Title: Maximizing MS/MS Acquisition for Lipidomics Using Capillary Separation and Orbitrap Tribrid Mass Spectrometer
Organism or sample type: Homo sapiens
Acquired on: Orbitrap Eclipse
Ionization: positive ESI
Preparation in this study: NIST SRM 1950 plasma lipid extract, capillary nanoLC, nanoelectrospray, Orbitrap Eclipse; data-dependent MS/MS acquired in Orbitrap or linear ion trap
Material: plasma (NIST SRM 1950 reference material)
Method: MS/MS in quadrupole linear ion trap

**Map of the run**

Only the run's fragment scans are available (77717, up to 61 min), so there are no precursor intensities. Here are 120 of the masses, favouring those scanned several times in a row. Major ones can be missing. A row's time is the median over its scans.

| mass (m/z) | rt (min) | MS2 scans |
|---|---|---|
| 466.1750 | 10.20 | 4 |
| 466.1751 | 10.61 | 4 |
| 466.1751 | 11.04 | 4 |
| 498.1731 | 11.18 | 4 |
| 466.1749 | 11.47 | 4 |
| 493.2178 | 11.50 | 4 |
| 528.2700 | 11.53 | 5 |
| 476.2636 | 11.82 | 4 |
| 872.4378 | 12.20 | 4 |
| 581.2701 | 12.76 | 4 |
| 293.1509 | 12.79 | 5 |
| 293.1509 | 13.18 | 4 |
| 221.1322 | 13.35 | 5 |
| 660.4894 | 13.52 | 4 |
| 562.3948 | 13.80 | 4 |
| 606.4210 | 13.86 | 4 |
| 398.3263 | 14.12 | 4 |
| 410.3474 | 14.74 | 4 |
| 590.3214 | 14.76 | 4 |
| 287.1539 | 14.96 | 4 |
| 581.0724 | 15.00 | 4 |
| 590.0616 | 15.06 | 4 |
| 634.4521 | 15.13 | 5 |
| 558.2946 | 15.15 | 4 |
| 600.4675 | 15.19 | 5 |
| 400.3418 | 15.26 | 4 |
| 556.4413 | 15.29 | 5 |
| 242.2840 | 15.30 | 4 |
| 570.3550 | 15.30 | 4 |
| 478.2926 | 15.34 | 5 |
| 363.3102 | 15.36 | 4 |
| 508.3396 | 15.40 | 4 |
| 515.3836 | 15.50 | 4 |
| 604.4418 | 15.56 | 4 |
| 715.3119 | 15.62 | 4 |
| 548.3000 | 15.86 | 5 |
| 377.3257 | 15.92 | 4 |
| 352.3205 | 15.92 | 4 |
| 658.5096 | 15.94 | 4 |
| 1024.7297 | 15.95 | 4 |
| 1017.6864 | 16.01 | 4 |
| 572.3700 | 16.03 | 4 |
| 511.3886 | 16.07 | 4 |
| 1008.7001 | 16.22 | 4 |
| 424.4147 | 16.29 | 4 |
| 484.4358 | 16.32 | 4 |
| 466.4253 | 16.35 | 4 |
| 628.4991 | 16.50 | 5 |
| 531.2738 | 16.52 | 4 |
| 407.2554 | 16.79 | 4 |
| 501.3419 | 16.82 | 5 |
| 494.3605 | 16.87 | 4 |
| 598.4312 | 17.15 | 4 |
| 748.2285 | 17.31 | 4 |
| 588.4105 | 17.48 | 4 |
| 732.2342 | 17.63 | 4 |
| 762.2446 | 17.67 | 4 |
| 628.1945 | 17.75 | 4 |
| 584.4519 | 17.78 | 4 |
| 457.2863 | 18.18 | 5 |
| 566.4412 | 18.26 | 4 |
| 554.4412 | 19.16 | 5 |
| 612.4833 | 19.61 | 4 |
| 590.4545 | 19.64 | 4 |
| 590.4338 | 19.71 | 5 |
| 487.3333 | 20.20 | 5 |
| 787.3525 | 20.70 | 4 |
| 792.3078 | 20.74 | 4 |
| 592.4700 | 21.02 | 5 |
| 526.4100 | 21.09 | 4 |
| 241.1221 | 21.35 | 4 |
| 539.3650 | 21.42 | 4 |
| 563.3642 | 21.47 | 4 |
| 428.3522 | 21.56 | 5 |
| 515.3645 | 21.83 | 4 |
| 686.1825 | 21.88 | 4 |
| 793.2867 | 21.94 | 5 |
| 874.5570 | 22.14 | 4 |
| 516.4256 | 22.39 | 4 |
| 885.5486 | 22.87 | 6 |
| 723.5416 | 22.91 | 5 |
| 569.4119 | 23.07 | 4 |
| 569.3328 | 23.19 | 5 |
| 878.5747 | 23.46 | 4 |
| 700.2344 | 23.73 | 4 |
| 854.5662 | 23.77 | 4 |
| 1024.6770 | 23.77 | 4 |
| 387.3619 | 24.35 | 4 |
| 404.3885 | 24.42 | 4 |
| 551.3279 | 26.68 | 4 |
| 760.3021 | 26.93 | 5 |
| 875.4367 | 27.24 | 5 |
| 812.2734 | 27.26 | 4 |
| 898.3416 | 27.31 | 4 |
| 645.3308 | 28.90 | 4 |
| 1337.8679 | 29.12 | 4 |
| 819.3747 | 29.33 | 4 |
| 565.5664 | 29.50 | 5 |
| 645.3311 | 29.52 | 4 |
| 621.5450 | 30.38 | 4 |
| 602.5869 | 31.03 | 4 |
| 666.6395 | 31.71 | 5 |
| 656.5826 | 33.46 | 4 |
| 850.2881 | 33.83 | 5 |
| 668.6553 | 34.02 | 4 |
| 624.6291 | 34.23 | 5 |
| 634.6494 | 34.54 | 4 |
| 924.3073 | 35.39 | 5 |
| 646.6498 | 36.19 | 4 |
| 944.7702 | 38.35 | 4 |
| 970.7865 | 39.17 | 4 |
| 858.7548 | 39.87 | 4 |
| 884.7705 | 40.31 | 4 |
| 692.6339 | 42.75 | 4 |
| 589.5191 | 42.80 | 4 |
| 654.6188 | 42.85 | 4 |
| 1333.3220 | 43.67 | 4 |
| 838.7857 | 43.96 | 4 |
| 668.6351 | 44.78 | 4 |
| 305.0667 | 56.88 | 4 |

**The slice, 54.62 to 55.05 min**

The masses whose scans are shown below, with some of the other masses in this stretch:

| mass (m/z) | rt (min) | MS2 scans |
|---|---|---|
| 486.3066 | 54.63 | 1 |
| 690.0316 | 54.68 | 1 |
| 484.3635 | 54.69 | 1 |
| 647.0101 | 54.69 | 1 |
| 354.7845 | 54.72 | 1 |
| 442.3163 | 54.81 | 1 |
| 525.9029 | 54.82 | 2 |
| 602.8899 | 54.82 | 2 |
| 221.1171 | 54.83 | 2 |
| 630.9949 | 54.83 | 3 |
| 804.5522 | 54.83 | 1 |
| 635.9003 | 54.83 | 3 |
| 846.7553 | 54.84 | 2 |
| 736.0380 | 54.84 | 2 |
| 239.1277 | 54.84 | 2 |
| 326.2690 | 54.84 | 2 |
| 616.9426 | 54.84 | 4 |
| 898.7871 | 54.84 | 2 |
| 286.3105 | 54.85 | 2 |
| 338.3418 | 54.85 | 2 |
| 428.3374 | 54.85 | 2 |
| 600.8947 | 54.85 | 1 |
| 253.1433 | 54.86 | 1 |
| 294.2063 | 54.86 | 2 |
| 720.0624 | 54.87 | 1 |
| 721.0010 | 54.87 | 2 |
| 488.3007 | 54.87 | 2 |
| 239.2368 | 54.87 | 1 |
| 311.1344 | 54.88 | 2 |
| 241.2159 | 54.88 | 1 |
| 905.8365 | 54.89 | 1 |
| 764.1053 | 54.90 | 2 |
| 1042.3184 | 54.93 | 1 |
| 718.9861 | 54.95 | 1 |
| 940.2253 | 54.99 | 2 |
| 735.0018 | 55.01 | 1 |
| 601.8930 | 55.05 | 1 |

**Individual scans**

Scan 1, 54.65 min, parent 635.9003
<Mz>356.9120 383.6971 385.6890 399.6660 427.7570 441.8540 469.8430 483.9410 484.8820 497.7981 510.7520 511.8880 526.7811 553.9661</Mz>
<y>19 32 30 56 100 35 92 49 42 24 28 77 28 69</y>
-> Likely inorganic or metal-containing ion.

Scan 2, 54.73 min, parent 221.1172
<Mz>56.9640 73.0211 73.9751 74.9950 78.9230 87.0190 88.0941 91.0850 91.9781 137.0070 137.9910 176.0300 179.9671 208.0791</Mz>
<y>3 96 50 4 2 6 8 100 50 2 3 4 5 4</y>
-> Tentative composition C13H17O3+. Another ion of the same compound would help confirm this. Much of the strong signal is not assigned to this ion.

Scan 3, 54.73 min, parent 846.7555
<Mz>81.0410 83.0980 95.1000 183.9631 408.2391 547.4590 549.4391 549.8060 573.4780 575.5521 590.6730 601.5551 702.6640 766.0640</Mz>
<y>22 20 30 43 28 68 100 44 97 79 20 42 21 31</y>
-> The ion is C53H100NO6+.

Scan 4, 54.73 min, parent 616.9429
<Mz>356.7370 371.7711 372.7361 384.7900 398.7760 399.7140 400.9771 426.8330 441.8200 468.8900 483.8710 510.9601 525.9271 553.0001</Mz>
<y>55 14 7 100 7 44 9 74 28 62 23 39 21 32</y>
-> Likely inorganic or metal-containing ion.

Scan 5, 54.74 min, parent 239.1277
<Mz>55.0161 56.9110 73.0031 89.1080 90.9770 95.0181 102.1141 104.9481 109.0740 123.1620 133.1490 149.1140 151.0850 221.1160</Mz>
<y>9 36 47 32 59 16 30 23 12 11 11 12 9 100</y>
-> Tentative composition C13H19O4+.

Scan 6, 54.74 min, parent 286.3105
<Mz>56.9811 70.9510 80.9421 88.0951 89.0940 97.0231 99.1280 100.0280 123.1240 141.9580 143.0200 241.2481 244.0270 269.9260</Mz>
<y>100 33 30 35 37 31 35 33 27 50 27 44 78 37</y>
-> Tentative composition C18H40NO+. Much of the strong signal is not assigned to this ion.

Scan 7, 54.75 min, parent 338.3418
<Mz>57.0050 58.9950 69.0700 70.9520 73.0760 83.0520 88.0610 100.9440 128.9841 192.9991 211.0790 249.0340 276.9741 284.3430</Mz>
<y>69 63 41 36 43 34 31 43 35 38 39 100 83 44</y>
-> No confident match or formula.

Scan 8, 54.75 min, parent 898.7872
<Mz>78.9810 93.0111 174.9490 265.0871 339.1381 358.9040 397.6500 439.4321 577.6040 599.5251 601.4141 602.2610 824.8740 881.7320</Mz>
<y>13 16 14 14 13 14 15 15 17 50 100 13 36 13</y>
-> Tentative composition C57H104NO6+. Much of the strong signal is not assigned to this ion.

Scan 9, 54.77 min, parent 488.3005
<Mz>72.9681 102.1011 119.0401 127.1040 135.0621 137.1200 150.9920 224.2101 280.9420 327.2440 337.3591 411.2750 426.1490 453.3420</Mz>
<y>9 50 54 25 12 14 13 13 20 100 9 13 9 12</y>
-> Tentative composition C28H42NO6+. A better scan would help confirm this. Much of the strong signal is not assigned to this ion.

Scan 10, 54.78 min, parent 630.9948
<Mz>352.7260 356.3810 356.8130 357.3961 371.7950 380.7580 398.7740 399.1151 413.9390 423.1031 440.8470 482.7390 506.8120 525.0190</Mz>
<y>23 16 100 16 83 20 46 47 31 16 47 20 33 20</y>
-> Likely inorganic or metal-containing ion.

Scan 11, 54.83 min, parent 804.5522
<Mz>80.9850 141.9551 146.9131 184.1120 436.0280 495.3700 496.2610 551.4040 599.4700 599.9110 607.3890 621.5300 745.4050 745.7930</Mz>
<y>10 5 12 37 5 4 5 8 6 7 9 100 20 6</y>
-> Tentative composition C44H80NNaO8P+. A better scan would help confirm this.

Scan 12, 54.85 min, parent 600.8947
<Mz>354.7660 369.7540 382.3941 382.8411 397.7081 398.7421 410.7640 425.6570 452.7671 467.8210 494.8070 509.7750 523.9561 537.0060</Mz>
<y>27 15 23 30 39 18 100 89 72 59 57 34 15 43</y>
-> Likely inorganic or metal-containing ion.

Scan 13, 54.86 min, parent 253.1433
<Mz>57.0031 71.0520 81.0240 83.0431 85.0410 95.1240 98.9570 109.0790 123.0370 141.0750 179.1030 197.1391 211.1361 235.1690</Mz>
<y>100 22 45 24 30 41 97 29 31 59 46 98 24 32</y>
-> No annotation.

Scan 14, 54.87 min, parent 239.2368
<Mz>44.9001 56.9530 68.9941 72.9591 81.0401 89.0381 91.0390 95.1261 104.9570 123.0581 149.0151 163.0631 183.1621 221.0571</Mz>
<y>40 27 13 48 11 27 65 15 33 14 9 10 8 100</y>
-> Unknown.

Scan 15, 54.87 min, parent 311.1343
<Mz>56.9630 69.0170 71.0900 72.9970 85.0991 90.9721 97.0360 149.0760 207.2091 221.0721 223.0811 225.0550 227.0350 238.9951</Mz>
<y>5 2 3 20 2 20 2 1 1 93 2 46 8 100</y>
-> Likely siloxane background ion. A better scan would help confirm this.

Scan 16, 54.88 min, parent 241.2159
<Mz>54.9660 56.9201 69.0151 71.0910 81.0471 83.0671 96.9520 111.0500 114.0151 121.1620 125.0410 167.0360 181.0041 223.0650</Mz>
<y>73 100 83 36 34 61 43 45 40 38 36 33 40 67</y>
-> Tentative composition C15H29O2+. A better scan would help confirm this. Much of the strong signal is not assigned to this ion.

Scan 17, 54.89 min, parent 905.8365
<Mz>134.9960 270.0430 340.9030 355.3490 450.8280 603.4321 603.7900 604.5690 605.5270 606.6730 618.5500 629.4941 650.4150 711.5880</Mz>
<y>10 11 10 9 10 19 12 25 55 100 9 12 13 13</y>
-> Tentative composition C57H110NO6+. What was isolated is the M+1 isotope of that ion.

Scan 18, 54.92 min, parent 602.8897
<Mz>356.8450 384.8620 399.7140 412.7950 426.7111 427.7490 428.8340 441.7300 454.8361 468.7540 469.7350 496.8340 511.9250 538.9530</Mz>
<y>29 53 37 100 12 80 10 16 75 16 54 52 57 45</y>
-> Likely inorganic or metal-containing ion.

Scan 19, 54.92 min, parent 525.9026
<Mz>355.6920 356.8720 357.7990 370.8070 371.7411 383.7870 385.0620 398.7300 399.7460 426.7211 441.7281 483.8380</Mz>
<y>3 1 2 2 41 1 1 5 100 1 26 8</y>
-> Likely inorganic or metal-containing ion.

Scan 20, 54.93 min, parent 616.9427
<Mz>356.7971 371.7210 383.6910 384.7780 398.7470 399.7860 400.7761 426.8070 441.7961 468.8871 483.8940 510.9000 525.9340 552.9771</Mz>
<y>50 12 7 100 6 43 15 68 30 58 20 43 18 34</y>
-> Likely inorganic or metal-containing ion.

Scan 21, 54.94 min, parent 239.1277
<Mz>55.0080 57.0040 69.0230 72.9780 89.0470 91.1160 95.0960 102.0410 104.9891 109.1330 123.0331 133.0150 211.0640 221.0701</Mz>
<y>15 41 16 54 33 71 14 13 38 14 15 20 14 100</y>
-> Tentative composition C13H19O4+. A better scan would help confirm this. Much of the strong signal is not assigned to this ion.

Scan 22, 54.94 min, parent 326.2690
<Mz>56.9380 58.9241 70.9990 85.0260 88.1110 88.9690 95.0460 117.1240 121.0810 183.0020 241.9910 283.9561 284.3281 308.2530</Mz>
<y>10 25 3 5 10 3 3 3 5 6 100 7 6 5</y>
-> Tentative composition C19H36NO3+. Much of the strong signal is not assigned to this ion.

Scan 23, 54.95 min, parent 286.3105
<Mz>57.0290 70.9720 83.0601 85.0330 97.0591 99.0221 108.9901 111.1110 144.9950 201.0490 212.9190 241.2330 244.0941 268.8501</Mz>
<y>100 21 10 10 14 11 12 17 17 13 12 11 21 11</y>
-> Tentative composition C18H40NO+. Much of the strong signal is not assigned to this ion.

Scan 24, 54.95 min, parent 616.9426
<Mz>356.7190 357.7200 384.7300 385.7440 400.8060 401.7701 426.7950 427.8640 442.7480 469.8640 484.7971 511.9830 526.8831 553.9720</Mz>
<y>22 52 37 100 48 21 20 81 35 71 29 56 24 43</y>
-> Likely inorganic or metal-containing ion.

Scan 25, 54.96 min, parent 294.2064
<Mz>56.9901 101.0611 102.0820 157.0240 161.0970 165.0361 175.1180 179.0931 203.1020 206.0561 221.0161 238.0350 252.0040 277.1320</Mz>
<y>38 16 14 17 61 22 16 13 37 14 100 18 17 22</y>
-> Tentative composition C17H28NO3+. Much of the strong signal is not assigned to this ion.

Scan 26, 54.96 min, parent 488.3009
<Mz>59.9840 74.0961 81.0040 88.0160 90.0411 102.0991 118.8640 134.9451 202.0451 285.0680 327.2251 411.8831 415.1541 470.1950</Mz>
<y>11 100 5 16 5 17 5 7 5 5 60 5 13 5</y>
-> Tentative composition C28H42NO6+.
Assigned peaks:
m/z 74.0961 C4H12N+

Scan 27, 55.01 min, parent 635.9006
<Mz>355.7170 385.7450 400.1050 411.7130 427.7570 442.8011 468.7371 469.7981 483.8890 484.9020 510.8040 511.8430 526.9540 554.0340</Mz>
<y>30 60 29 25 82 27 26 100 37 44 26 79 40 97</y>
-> Likely inorganic or metal-containing ion.

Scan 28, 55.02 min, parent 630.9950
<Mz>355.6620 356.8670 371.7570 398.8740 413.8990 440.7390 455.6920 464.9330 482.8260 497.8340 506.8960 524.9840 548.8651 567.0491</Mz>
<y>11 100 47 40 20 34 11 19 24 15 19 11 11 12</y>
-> Likely inorganic or metal-containing ion.

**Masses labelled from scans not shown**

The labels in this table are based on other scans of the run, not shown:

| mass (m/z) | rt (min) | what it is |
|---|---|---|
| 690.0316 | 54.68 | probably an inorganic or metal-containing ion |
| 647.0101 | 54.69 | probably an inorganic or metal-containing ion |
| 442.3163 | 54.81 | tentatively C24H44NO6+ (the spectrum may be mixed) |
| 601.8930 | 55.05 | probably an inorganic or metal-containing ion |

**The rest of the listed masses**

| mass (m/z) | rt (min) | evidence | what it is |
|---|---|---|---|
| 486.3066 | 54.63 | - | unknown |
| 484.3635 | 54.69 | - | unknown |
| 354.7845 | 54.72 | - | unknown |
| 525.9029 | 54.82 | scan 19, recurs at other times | probably an inorganic or metal-containing ion (perhaps background, or a peak's tail) |
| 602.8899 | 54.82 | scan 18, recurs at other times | probably an inorganic or metal-containing ion (perhaps background, or a peak's tail) |
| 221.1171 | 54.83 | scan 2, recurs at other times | tentatively C13H17O3+ (the spectrum may be mixed) (perhaps background, or a peak's tail) |
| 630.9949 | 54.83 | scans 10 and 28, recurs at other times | probably an inorganic or metal-containing ion (perhaps background, or a peak's tail) |
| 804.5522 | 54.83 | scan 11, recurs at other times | tentatively C44H80NNaO8P+ (perhaps background, or a peak's tail) |
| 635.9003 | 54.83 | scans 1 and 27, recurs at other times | probably an inorganic or metal-containing ion (perhaps background, or a peak's tail) |
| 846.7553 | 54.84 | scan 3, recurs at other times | probably C53H100NO6+ (perhaps background, or a peak's tail) |
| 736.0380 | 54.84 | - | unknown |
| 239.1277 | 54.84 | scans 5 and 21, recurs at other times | tentatively C13H19O4+ (perhaps background, or a peak's tail) |
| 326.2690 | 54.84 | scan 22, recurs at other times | tentatively C19H36NO3+ (the spectrum may be mixed) (perhaps background, or a peak's tail) |
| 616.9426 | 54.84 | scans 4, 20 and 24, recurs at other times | probably an inorganic or metal-containing ion (perhaps background, or a peak's tail) |
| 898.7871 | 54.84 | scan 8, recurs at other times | tentatively C57H104NO6+ (the spectrum may be mixed) (perhaps background, or a peak's tail) |
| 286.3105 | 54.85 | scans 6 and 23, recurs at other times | tentatively C18H40NO+ (the spectrum may be mixed) (perhaps background, or a peak's tail) |
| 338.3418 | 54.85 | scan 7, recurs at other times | unknown (perhaps background, or a peak's tail) |
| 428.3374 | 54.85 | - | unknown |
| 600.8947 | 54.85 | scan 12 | probably an inorganic or metal-containing ion |
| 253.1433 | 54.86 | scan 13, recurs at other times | unknown (perhaps background, or a peak's tail) |
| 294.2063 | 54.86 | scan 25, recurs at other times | tentatively C17H28NO3+ (the spectrum may be mixed) (perhaps background, or a peak's tail) |
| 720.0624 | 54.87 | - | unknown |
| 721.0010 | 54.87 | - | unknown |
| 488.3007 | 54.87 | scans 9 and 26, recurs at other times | tentatively C28H42NO6+ (the spectrum may be mixed) (perhaps background, or a peak's tail) |
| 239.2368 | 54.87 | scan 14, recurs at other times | unknown (perhaps background, or a peak's tail) |
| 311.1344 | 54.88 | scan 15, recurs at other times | probably a siloxane background ion (perhaps background, or a peak's tail) |
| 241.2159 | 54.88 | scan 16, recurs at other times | tentatively C15H29O2+ (the spectrum may be mixed) (perhaps background, or a peak's tail) |
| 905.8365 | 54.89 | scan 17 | perhaps an isotope peak of C57H110NO6+ |
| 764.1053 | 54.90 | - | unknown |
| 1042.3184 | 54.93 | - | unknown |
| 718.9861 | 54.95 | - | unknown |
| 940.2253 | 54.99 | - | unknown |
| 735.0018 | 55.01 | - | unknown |